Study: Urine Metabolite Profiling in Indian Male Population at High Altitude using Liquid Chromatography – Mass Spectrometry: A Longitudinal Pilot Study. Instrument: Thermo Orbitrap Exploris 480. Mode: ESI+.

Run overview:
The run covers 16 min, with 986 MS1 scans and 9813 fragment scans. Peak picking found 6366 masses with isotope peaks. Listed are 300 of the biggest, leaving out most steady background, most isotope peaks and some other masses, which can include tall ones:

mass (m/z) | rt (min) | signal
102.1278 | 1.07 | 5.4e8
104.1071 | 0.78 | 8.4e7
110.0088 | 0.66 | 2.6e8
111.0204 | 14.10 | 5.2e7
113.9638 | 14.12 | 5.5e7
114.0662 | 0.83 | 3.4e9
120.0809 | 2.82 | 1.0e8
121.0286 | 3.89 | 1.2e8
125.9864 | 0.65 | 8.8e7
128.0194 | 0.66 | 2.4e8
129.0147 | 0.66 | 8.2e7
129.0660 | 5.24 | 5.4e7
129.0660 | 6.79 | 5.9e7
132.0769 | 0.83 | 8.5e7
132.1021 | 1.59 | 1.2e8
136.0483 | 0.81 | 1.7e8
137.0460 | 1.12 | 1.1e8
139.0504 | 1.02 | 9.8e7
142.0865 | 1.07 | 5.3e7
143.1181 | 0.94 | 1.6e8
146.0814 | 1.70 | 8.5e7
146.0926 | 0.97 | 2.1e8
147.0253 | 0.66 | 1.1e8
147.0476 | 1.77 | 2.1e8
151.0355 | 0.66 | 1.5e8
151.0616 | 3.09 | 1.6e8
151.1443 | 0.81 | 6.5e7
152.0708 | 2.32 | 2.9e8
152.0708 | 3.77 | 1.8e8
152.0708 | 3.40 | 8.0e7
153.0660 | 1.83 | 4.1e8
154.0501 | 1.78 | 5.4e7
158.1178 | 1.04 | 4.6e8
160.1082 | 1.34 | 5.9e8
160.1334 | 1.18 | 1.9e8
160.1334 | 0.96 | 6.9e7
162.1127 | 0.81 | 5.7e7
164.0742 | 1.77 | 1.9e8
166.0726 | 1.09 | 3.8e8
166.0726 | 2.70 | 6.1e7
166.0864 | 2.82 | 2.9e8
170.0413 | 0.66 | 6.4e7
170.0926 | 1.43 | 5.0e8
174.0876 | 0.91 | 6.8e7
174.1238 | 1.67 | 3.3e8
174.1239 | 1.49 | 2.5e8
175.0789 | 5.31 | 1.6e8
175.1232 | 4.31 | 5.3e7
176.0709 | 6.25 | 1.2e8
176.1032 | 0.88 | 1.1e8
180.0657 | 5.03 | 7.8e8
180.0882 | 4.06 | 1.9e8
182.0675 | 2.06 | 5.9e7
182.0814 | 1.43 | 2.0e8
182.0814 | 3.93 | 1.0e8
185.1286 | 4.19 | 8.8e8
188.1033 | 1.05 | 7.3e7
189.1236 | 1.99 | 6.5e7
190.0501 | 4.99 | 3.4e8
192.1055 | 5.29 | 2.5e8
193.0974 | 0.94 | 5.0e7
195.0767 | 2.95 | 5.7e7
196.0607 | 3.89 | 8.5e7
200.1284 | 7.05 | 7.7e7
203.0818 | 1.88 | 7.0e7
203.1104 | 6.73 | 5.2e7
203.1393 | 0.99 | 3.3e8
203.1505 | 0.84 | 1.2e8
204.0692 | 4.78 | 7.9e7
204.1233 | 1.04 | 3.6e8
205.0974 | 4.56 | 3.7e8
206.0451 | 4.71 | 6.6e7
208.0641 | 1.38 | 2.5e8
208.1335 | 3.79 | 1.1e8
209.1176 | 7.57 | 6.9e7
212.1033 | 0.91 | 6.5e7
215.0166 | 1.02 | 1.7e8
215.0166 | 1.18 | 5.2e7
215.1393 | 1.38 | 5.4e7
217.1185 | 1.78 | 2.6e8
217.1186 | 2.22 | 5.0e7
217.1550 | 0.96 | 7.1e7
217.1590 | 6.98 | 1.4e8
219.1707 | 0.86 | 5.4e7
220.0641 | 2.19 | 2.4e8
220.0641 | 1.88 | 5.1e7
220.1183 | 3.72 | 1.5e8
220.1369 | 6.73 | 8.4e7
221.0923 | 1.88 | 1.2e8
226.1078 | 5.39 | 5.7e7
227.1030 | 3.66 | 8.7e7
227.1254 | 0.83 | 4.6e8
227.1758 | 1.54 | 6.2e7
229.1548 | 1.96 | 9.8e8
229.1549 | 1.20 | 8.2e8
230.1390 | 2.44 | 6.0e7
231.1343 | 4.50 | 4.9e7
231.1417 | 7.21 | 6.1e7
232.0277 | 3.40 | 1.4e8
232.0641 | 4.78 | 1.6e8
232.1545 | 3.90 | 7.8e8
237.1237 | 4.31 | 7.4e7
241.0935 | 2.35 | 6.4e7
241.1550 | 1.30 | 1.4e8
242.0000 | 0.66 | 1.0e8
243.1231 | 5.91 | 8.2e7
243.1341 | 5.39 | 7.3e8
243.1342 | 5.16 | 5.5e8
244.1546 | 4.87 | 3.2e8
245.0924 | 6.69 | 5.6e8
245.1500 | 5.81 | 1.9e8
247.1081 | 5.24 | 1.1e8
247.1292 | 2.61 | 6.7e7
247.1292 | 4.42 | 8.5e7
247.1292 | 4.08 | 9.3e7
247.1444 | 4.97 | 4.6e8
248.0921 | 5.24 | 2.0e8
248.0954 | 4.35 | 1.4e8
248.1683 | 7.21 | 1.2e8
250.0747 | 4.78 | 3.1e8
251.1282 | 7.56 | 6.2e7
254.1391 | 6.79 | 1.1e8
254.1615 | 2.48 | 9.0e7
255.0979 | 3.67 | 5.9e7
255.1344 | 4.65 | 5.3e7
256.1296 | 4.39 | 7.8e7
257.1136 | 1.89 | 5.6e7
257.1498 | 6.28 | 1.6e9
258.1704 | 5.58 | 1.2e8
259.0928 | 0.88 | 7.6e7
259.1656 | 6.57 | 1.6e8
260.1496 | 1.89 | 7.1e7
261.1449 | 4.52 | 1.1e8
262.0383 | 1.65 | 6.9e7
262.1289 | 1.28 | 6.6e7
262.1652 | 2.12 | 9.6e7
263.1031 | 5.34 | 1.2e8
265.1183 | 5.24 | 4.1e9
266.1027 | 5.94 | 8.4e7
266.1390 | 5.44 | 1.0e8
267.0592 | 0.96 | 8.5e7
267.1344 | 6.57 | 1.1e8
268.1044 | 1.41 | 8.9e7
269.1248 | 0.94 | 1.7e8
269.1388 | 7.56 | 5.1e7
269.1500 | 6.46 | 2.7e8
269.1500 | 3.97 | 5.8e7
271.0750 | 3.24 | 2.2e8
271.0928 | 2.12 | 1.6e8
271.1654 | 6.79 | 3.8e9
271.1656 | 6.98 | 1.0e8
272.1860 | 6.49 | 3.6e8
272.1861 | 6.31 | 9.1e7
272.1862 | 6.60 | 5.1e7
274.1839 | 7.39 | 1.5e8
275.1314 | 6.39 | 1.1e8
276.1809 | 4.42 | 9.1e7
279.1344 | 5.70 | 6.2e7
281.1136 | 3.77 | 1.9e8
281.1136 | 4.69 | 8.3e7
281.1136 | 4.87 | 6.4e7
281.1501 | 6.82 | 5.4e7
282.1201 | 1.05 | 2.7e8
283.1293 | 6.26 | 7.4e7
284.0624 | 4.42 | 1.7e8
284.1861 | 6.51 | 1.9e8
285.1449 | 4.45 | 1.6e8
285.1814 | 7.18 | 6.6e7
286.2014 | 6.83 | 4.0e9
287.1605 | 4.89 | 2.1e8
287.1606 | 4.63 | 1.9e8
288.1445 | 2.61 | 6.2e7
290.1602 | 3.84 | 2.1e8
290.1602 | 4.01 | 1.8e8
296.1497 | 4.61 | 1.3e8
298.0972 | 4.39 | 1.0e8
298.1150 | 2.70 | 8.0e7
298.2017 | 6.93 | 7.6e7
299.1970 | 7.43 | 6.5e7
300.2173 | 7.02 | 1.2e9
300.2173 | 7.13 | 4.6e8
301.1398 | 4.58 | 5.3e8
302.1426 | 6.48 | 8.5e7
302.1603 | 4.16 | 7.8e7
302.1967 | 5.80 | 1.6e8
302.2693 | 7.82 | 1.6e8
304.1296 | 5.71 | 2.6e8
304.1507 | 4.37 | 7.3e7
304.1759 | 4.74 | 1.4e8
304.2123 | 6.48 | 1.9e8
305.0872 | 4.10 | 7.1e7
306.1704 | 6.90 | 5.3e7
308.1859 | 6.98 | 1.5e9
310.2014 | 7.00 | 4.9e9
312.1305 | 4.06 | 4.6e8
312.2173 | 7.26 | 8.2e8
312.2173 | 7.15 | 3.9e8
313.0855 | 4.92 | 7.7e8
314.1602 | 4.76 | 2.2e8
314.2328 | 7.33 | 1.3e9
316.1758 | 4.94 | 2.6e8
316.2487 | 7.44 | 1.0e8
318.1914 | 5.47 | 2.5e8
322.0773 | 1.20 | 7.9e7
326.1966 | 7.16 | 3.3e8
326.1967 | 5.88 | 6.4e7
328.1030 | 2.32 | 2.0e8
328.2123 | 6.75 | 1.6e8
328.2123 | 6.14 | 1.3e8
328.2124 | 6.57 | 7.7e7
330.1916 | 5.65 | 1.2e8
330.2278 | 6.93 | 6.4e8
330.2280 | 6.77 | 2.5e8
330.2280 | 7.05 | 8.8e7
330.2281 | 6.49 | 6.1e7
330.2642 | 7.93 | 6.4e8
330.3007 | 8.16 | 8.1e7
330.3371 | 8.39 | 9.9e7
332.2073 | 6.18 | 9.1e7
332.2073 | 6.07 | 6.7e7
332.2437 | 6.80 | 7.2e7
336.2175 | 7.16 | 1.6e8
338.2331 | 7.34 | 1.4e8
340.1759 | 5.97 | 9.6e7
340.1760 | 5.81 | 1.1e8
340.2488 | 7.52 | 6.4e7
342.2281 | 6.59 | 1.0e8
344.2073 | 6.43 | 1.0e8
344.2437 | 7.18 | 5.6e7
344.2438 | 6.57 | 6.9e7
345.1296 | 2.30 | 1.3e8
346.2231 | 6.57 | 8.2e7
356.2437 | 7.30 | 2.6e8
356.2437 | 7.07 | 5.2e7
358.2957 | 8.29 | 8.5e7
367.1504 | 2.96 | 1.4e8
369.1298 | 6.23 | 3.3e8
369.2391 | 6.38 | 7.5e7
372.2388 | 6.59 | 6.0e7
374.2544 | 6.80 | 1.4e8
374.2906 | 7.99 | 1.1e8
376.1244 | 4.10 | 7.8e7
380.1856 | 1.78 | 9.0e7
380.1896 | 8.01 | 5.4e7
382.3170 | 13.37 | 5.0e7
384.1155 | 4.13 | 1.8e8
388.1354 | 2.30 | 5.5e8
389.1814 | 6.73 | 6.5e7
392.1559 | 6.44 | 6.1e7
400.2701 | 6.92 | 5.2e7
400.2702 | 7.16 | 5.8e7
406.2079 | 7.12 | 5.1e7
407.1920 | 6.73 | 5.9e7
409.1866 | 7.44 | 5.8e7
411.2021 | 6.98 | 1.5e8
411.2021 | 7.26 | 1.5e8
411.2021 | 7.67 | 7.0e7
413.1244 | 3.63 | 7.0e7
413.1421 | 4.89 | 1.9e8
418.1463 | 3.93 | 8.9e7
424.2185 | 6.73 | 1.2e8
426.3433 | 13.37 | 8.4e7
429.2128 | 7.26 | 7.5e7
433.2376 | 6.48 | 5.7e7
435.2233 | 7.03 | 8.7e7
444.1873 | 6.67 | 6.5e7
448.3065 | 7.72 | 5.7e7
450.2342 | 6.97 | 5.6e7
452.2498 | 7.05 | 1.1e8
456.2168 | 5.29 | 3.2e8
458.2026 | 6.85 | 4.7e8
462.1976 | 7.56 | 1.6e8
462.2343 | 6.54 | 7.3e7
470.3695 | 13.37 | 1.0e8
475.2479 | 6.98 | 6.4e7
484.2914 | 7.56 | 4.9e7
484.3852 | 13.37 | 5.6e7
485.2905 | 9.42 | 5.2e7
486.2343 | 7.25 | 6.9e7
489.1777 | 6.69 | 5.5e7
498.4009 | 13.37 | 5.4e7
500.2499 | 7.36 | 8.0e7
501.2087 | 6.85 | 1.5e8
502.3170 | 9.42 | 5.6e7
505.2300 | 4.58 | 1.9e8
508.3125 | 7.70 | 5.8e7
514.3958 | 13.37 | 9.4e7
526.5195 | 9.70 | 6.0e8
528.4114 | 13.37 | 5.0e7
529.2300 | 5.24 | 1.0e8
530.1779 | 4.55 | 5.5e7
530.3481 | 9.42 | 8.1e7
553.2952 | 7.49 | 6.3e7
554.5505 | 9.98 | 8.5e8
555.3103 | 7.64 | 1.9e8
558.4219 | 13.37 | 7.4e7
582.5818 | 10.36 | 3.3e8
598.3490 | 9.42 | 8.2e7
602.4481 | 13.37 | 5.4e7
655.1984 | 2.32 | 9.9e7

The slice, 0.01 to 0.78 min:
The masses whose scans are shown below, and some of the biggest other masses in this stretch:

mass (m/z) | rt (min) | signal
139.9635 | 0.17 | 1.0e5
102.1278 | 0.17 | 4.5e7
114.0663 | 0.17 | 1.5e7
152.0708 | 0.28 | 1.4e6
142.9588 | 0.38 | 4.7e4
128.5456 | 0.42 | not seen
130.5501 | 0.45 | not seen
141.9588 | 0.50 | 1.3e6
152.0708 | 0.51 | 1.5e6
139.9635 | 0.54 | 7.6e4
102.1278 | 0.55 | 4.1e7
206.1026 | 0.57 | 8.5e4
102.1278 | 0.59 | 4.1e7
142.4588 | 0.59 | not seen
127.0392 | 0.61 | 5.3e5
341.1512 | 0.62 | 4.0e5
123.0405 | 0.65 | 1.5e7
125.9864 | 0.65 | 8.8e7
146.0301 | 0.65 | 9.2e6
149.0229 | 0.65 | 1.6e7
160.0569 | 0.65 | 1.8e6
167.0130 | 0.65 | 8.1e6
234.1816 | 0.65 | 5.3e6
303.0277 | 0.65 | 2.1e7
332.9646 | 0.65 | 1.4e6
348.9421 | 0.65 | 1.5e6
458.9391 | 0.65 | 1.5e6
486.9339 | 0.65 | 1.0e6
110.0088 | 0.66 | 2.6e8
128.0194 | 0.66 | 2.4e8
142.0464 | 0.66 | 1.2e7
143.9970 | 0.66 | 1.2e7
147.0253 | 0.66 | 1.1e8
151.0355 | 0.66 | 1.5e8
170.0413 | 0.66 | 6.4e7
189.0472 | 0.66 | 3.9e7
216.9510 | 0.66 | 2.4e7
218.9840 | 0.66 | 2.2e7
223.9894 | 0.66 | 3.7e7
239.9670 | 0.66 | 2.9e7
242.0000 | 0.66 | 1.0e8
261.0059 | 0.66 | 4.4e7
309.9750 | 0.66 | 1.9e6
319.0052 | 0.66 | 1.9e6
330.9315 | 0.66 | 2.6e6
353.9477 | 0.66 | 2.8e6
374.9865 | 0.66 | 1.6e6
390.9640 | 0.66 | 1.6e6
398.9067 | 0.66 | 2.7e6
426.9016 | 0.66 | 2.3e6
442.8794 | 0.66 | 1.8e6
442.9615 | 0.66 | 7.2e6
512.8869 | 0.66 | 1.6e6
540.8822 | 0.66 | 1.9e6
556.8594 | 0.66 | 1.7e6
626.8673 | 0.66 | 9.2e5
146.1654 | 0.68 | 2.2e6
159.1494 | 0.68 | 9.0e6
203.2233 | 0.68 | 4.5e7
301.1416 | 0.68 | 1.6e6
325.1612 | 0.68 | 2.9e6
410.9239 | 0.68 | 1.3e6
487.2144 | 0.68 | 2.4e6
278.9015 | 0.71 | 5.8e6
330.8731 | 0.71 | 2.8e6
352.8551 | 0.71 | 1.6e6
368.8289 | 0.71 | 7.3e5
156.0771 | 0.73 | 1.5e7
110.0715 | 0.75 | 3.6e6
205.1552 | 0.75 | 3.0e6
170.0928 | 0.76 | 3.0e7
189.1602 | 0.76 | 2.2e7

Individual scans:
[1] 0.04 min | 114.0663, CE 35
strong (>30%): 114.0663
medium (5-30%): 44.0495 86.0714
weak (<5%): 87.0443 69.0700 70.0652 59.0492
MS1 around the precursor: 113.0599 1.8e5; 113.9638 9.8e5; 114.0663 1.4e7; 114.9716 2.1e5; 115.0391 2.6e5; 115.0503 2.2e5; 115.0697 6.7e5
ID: [M+H]+ of C4H7N3O; a weak lead is Creatinine, CN1CC(=O)NC1=N or something close to it. Estimated probability 0.68.
Peaks:
44.0495 C2H6N+
86.0714 C3H8N3+
114.0663 precursor
Possible structures for C4H7N3O [M+H]+ (probability):
Creatinine, CN1CC(=O)NC1=N: 42%
not listed: 58%

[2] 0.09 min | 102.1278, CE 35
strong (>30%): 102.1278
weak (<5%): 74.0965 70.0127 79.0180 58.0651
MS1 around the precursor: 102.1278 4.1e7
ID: C6H16N+; most likely C6H15N as [M+H]+. No structure assigned. Estimated probability 0.78. Likely class: Organonitrogen compounds.
Peaks:
58.0651 C3H8N+
74.0965 C4H12N+
102.1278 precursor
Possible structures for C6H15N [M+H]+ (probability):
Triethylamine, CCN(CC)CC: 49%
hexylamine, CCCCCCN: 14%
1,3-Dimethylbutylamine, CC(C)CC(C)N: 3%
not listed: 34%

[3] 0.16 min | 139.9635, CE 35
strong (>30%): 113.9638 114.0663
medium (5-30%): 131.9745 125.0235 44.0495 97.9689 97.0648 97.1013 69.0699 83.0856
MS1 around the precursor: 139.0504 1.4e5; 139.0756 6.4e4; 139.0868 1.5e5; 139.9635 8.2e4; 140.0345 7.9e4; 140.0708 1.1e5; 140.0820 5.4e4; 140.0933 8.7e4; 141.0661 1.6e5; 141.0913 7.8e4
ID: Reads as inorganic or metal-containing ion. This scan alone may not settle the call. Estimated probability 0.78. The spectrum may be mixed.

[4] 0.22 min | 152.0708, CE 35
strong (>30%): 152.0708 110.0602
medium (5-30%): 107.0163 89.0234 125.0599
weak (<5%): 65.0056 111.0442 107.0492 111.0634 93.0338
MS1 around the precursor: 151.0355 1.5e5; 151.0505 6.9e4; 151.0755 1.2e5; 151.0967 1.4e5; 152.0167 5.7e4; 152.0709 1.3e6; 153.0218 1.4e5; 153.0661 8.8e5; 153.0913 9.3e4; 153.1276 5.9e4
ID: Likely Acetaminophen, CC(=O)Nc1ccc(O)cc1 or a close isomer (C8H9NO2, [M+H]+). Estimated probability 0.77.
Peaks:
93.0338 C6H5O+
107.0492 C7H7O+
110.0602 C6H8NO+
111.0442 C6H7O2+
125.0599 C7H9O2+
152.0708 precursor
Possible structures for C8H9NO2 [M+H]+ (probability):
Acetaminophen, CC(=O)Nc1ccc(O)cc1: 38%
not listed: 62%

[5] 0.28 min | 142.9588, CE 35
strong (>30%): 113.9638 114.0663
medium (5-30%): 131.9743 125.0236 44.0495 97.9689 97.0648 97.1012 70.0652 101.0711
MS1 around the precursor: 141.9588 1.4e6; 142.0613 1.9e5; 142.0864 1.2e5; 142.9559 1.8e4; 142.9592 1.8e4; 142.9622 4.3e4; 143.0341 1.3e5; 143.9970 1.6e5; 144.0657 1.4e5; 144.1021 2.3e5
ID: Formula: undetermined. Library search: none. The spectrum may be mixed.

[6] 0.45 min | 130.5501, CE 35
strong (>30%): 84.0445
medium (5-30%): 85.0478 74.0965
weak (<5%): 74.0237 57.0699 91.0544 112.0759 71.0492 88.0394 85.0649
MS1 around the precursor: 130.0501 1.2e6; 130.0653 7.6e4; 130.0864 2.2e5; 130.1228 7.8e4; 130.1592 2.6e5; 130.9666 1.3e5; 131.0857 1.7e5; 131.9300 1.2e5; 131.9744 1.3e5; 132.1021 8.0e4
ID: Formula: undetermined. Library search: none.

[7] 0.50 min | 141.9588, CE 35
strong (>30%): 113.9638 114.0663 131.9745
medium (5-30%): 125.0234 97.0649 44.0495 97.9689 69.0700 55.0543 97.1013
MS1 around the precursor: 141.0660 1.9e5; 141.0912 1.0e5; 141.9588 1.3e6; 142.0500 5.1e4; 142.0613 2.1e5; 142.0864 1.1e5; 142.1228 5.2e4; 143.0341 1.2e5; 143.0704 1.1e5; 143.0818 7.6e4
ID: Precursor loses CO to 113.9638, CO2 to 97.9689. Formula: undetermined. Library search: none.

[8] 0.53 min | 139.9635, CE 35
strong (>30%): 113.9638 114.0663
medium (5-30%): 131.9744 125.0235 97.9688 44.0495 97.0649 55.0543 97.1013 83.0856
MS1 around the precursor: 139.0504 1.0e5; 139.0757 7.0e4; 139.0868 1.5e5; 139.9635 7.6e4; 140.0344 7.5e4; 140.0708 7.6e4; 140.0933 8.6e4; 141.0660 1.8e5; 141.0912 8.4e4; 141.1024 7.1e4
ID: Reads as inorganic or metal-containing ion. This scan alone may not settle the call. Estimated probability 0.78. The spectrum may be mixed.

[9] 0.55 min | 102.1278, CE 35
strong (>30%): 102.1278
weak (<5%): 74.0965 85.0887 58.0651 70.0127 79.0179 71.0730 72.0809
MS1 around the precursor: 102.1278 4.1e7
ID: The ion is C6H16N+. Estimated probability 0.99. Likely class: Organonitrogen compounds.
Peaks:
58.0651 C3H8N+
72.0809 C4H10N+
74.0965 C4H12N+
102.1278 precursor

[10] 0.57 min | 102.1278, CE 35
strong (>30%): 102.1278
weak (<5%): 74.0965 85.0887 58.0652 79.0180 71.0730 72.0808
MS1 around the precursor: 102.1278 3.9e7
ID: The ion is C6H16N+. Estimated probability 0.99. Likely class: Organonitrogen compounds.
Peaks:
58.0652 C3H8N+
72.0808 C4H10N+
74.0965 C4H12N+
102.1278 precursor

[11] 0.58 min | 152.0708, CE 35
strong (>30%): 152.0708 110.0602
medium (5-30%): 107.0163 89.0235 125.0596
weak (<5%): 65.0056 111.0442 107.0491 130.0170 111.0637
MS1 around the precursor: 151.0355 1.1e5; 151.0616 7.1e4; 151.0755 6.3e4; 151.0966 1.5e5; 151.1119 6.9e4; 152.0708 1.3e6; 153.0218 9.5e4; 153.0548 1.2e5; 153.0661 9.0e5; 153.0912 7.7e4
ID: Likely Acetaminophen, CC(=O)Nc1ccc(O)cc1 or a close isomer (C8H9NO2, [M+H]+). Estimated probability 0.76.
Peaks:
107.0491 C7H7O+
110.0602 C6H8NO+
111.0442 C6H7O2+
125.0596 C7H9O2+
152.0708 precursor
Possible structures for C8H9NO2 [M+H]+ (probability):
Acetaminophen, CC(=O)Nc1ccc(O)cc1: 38%
not listed: 62%

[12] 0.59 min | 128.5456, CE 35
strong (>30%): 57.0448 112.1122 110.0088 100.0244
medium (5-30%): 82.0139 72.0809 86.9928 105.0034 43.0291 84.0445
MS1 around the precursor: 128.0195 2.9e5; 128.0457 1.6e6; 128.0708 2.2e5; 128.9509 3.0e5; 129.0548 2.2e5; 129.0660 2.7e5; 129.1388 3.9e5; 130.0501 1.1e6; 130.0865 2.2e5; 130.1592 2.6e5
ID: Formula: undetermined. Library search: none.

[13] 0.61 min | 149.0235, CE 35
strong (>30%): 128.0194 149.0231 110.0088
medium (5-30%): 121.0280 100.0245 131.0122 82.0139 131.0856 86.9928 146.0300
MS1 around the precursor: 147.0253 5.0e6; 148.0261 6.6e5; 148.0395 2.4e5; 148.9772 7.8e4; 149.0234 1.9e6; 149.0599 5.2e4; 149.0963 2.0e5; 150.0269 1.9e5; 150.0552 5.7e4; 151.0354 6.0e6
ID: Best ion formula, uncertain: C8H5O3+. This scan alone may not settle the call. Some main peaks are unassigned, so the spectrum may be mixed.

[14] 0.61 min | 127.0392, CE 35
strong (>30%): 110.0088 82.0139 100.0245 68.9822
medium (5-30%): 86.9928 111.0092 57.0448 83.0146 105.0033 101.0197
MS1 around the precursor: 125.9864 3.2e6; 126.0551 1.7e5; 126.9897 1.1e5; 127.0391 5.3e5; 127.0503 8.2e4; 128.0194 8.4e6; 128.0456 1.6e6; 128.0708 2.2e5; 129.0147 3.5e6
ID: Best ion formula, uncertain: C6H7O3+. The call may need more than this one scan. Some main peaks are unassigned, so the spectrum may be mixed.

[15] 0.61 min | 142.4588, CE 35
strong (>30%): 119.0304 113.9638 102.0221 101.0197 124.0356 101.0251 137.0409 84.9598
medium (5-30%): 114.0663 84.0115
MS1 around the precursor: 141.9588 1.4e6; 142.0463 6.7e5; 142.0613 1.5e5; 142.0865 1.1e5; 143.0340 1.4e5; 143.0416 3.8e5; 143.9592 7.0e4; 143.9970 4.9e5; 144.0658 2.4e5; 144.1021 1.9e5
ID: Formula: undetermined. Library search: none.

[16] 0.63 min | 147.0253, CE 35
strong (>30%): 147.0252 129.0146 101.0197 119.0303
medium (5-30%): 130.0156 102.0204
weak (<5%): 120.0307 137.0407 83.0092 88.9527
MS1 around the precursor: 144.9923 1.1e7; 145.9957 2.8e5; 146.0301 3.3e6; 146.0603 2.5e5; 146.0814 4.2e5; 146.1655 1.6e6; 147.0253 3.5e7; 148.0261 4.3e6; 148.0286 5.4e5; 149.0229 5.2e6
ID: Precursor loses H2O to 129.0146, CO to 119.0303, CH2O2 to 101.0197. Formula: undetermined. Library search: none.

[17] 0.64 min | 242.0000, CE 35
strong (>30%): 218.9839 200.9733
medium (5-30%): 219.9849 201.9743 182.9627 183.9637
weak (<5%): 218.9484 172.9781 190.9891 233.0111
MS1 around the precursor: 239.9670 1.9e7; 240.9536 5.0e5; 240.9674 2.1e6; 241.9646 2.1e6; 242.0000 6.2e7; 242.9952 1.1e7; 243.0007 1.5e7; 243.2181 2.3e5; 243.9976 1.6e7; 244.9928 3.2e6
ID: Reads as inorganic or metal-containing ion. Estimated probability 0.80.

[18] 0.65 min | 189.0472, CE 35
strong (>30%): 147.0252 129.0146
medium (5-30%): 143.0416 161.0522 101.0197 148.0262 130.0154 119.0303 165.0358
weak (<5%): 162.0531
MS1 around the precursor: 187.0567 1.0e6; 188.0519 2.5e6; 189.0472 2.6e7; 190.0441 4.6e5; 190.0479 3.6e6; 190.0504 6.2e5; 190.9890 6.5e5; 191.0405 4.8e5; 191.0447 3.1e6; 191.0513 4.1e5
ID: Reads as magnesium adduct ion (MgC3H9N4O4+). Estimated probability 0.70.

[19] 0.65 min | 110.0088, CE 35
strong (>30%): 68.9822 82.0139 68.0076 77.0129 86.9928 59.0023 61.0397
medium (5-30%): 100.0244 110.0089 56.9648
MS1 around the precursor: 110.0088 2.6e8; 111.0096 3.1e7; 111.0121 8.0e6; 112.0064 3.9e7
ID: Precursor loses CO to 82.0139. Formula: undetermined. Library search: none.

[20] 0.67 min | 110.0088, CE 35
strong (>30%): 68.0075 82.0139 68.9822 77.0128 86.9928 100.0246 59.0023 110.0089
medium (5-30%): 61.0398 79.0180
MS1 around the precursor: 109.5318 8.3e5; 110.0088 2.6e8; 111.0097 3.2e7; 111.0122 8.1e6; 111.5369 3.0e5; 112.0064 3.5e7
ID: Precursor loses CO to 82.0139. Formula: undetermined. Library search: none.

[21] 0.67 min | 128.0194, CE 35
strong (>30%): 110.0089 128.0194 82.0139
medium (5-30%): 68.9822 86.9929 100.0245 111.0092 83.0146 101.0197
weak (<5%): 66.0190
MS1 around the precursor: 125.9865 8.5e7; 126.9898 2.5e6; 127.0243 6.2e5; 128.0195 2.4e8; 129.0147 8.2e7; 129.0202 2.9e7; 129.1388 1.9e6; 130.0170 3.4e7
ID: Reads as magnesium adduct ion (MgC3H6NO3+). Estimated probability 0.56.

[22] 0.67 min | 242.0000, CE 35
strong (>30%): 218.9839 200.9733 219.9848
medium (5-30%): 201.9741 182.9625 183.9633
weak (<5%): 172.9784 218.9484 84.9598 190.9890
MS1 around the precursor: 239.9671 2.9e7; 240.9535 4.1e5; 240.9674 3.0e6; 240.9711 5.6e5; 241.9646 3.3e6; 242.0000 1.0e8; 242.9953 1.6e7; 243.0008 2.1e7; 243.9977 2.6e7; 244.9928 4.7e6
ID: Reads as inorganic or metal-containing ion. Estimated probability 0.80.

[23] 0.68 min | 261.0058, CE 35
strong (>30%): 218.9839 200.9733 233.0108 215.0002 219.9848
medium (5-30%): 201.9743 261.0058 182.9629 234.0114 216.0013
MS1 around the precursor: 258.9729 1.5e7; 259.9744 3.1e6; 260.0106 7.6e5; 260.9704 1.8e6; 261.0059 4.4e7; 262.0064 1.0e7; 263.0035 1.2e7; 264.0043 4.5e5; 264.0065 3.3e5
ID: Reads as inorganic or metal-containing ion. This scan alone may not settle the call. Estimated probability 0.78.

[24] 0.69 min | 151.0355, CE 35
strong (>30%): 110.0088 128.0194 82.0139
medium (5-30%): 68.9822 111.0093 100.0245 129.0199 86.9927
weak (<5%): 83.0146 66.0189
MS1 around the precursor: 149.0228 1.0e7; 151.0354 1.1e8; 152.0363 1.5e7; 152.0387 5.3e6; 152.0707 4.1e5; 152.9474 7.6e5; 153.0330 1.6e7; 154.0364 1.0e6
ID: Reads as magnesium adduct ion (MgC5H7N2O2+). This scan alone may not settle the call. Estimated probability 0.77.

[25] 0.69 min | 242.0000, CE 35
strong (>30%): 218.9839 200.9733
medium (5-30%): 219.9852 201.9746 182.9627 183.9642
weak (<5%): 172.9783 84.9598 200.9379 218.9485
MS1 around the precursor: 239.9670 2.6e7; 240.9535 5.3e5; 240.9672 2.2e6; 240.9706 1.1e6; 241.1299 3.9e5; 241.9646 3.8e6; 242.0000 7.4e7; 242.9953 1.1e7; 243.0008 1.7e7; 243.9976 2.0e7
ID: Reads as inorganic or metal-containing ion. Estimated probability 0.80.

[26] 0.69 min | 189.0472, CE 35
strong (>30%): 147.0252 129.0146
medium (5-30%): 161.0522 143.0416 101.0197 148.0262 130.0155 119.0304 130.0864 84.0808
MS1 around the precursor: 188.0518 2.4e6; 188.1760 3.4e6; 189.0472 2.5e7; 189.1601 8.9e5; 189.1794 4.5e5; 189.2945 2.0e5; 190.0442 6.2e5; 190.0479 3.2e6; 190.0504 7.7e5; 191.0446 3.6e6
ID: Reads as magnesium adduct ion (MgC3H9N4O4+). Estimated probability 0.70.

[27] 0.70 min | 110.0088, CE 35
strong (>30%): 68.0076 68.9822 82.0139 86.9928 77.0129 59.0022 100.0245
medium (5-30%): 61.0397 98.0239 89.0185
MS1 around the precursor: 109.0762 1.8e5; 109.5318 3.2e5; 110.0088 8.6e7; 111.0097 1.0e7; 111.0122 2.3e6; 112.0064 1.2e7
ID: Precursor loses CO to 82.0139. Formula: undetermined. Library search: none.

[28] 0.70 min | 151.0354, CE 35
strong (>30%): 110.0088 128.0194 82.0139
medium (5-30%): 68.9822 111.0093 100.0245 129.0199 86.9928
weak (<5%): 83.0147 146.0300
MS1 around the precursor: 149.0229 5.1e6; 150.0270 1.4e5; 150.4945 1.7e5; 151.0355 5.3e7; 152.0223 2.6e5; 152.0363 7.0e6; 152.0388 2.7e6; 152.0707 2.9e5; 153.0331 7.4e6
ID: Reads as magnesium adduct ion (MgC5H7N2O2+). This scan alone may not settle the call. Estimated probability 0.77.

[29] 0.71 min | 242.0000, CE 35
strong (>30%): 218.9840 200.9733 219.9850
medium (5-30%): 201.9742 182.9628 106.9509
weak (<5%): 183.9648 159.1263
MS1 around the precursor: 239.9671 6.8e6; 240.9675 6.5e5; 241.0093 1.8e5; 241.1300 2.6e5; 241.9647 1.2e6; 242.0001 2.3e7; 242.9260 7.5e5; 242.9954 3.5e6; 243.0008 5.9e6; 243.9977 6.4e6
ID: Reads as inorganic or metal-containing ion. Estimated probability 0.80.

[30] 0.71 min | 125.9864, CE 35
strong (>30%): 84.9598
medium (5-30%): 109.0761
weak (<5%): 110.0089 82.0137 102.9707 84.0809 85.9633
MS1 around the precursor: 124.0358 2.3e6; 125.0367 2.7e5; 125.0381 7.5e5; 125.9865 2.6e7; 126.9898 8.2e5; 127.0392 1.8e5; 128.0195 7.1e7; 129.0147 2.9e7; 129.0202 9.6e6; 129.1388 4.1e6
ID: Reads as inorganic or metal-containing ion. This scan alone may not settle the call. Estimated probability 0.78.

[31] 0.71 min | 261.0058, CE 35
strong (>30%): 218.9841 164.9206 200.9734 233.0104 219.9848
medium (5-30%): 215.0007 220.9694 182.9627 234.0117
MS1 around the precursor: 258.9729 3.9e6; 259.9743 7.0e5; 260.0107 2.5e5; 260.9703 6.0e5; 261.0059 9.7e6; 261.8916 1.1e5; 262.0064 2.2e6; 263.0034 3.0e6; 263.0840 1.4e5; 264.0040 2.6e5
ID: Reads as inorganic or metal-containing ion. This scan alone may not settle the call. Estimated probability 0.78.

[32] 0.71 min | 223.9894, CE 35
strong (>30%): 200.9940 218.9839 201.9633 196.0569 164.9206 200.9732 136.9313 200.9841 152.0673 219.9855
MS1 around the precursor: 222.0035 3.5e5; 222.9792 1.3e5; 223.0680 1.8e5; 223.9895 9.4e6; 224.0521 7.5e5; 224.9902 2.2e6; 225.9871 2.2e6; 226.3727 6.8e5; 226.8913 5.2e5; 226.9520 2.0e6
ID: Reads as inorganic or metal-containing ion. Estimated probability 0.80.

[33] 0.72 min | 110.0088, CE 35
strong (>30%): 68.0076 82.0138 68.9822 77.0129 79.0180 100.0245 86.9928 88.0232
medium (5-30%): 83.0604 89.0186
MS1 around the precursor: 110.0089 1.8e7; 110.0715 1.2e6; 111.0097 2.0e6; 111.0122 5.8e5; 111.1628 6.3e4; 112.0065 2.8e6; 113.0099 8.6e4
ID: Precursor loses CO to 82.0138. Formula: undetermined. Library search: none.

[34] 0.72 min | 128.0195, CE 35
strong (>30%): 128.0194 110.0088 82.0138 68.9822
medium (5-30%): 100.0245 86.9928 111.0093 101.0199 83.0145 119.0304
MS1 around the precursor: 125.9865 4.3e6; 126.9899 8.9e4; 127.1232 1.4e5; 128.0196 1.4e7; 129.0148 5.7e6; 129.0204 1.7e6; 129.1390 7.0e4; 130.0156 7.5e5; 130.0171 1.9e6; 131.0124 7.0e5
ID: Reads as magnesium adduct ion (MgC3H6NO3+). Estimated probability 0.56.

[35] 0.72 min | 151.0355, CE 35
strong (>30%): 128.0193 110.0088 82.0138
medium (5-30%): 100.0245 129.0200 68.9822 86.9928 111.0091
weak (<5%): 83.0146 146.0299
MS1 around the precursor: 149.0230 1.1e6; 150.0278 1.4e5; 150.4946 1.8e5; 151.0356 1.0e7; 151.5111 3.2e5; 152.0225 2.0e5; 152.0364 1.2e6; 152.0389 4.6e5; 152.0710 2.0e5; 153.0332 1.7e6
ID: Reads as magnesium adduct ion (MgC5H7N2O2+). Estimated probability 0.56.

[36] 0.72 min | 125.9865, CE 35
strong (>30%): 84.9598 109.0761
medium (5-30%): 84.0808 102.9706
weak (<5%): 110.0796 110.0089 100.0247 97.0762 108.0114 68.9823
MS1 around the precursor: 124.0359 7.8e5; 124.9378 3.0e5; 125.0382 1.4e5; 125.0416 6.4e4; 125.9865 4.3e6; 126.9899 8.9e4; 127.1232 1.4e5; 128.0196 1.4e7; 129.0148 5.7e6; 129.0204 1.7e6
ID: Reads as inorganic or metal-containing ion. Estimated probability 0.80.

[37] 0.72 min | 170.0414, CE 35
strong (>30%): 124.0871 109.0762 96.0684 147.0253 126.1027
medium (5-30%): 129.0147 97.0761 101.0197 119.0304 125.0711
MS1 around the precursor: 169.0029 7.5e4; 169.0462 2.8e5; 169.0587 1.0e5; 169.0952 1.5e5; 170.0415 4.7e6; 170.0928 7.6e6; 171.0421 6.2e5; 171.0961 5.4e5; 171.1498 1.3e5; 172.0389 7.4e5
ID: Reads as magnesium adduct ion (MgC4H8N3O3+). This scan alone may not settle the call. Estimated probability 0.77. The spectrum may be mixed.

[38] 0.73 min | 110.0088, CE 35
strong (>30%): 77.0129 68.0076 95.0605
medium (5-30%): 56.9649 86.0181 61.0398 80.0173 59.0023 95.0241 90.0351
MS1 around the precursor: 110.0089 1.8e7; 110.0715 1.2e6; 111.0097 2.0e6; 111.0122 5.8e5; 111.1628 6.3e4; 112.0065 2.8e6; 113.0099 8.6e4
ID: Formula: undetermined. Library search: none.

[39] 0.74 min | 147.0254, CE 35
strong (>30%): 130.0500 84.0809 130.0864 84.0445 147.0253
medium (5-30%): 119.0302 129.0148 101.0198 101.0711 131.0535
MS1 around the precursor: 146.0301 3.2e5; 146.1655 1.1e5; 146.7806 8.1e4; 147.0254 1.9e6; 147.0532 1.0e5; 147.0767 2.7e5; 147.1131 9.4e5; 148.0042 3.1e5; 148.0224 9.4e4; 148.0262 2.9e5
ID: Precursor loses H2O to 129.0148, CO to 119.0302. Formula: undetermined. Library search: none.

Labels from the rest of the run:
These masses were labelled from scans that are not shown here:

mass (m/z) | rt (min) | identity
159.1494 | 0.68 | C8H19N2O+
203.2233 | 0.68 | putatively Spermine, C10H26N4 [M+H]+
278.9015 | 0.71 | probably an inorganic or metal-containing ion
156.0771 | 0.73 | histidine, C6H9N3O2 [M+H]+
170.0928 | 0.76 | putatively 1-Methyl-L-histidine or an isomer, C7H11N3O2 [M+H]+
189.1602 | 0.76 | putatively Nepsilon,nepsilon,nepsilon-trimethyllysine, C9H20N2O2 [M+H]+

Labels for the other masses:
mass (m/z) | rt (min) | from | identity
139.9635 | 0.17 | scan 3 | probably an inorganic or metal-containing ion
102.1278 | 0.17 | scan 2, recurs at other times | probably C6H15N [M+H]+ (perhaps background, or a peak's tail)
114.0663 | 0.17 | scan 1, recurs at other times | tentatively Creatinine or an isomer, C4H7N3O [M+H]+ (perhaps background, or a peak's tail)
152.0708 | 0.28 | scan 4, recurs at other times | likely Acetaminophen or an isomer, C8H9NO2 [M+H]+ (perhaps background, or a peak's tail)
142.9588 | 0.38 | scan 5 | not assigned
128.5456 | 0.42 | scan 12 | not assigned
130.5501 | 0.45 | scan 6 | not assigned
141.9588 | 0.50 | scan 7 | not assigned
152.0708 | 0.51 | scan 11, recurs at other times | likely Acetaminophen or an isomer, C8H9NO2 [M+H]+ (perhaps background, or a peak's tail)
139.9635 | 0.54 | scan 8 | probably an inorganic or metal-containing ion
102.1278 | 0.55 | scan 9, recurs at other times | C6H16N+ (perhaps background, or a peak's tail)
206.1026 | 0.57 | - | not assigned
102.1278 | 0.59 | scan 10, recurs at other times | C6H16N+ (perhaps background, or a peak's tail)
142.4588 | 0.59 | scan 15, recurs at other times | not assigned (perhaps background, or a peak's tail)
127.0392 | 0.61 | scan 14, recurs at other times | tentatively C6H7O3+ (the spectrum may be mixed) (perhaps background, or a peak's tail)
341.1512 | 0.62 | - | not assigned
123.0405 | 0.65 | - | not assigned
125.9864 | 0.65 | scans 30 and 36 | probably an inorganic or metal-containing ion
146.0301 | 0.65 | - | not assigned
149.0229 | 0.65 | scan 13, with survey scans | probably an isotope peak of 147.0253, and not the ion that its scan alone suggests
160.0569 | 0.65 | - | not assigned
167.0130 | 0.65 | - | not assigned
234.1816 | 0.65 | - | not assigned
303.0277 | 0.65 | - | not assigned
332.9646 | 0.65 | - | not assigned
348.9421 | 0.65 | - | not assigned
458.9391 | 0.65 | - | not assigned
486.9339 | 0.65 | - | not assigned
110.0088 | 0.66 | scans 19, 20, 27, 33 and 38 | not assigned
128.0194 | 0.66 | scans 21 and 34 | probably a magnesium adduct ion
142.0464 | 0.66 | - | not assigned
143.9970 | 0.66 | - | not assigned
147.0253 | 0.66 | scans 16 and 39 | not assigned
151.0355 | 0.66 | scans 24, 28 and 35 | probably a magnesium adduct ion
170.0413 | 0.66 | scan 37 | probably a magnesium adduct ion
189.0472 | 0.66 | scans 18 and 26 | probably a magnesium adduct ion
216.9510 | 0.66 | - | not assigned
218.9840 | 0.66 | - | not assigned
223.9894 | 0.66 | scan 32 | probably an inorganic or metal-containing ion
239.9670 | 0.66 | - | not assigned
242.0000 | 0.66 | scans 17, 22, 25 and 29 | probably an inorganic or metal-containing ion
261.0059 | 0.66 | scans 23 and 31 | probably an inorganic or metal-containing ion
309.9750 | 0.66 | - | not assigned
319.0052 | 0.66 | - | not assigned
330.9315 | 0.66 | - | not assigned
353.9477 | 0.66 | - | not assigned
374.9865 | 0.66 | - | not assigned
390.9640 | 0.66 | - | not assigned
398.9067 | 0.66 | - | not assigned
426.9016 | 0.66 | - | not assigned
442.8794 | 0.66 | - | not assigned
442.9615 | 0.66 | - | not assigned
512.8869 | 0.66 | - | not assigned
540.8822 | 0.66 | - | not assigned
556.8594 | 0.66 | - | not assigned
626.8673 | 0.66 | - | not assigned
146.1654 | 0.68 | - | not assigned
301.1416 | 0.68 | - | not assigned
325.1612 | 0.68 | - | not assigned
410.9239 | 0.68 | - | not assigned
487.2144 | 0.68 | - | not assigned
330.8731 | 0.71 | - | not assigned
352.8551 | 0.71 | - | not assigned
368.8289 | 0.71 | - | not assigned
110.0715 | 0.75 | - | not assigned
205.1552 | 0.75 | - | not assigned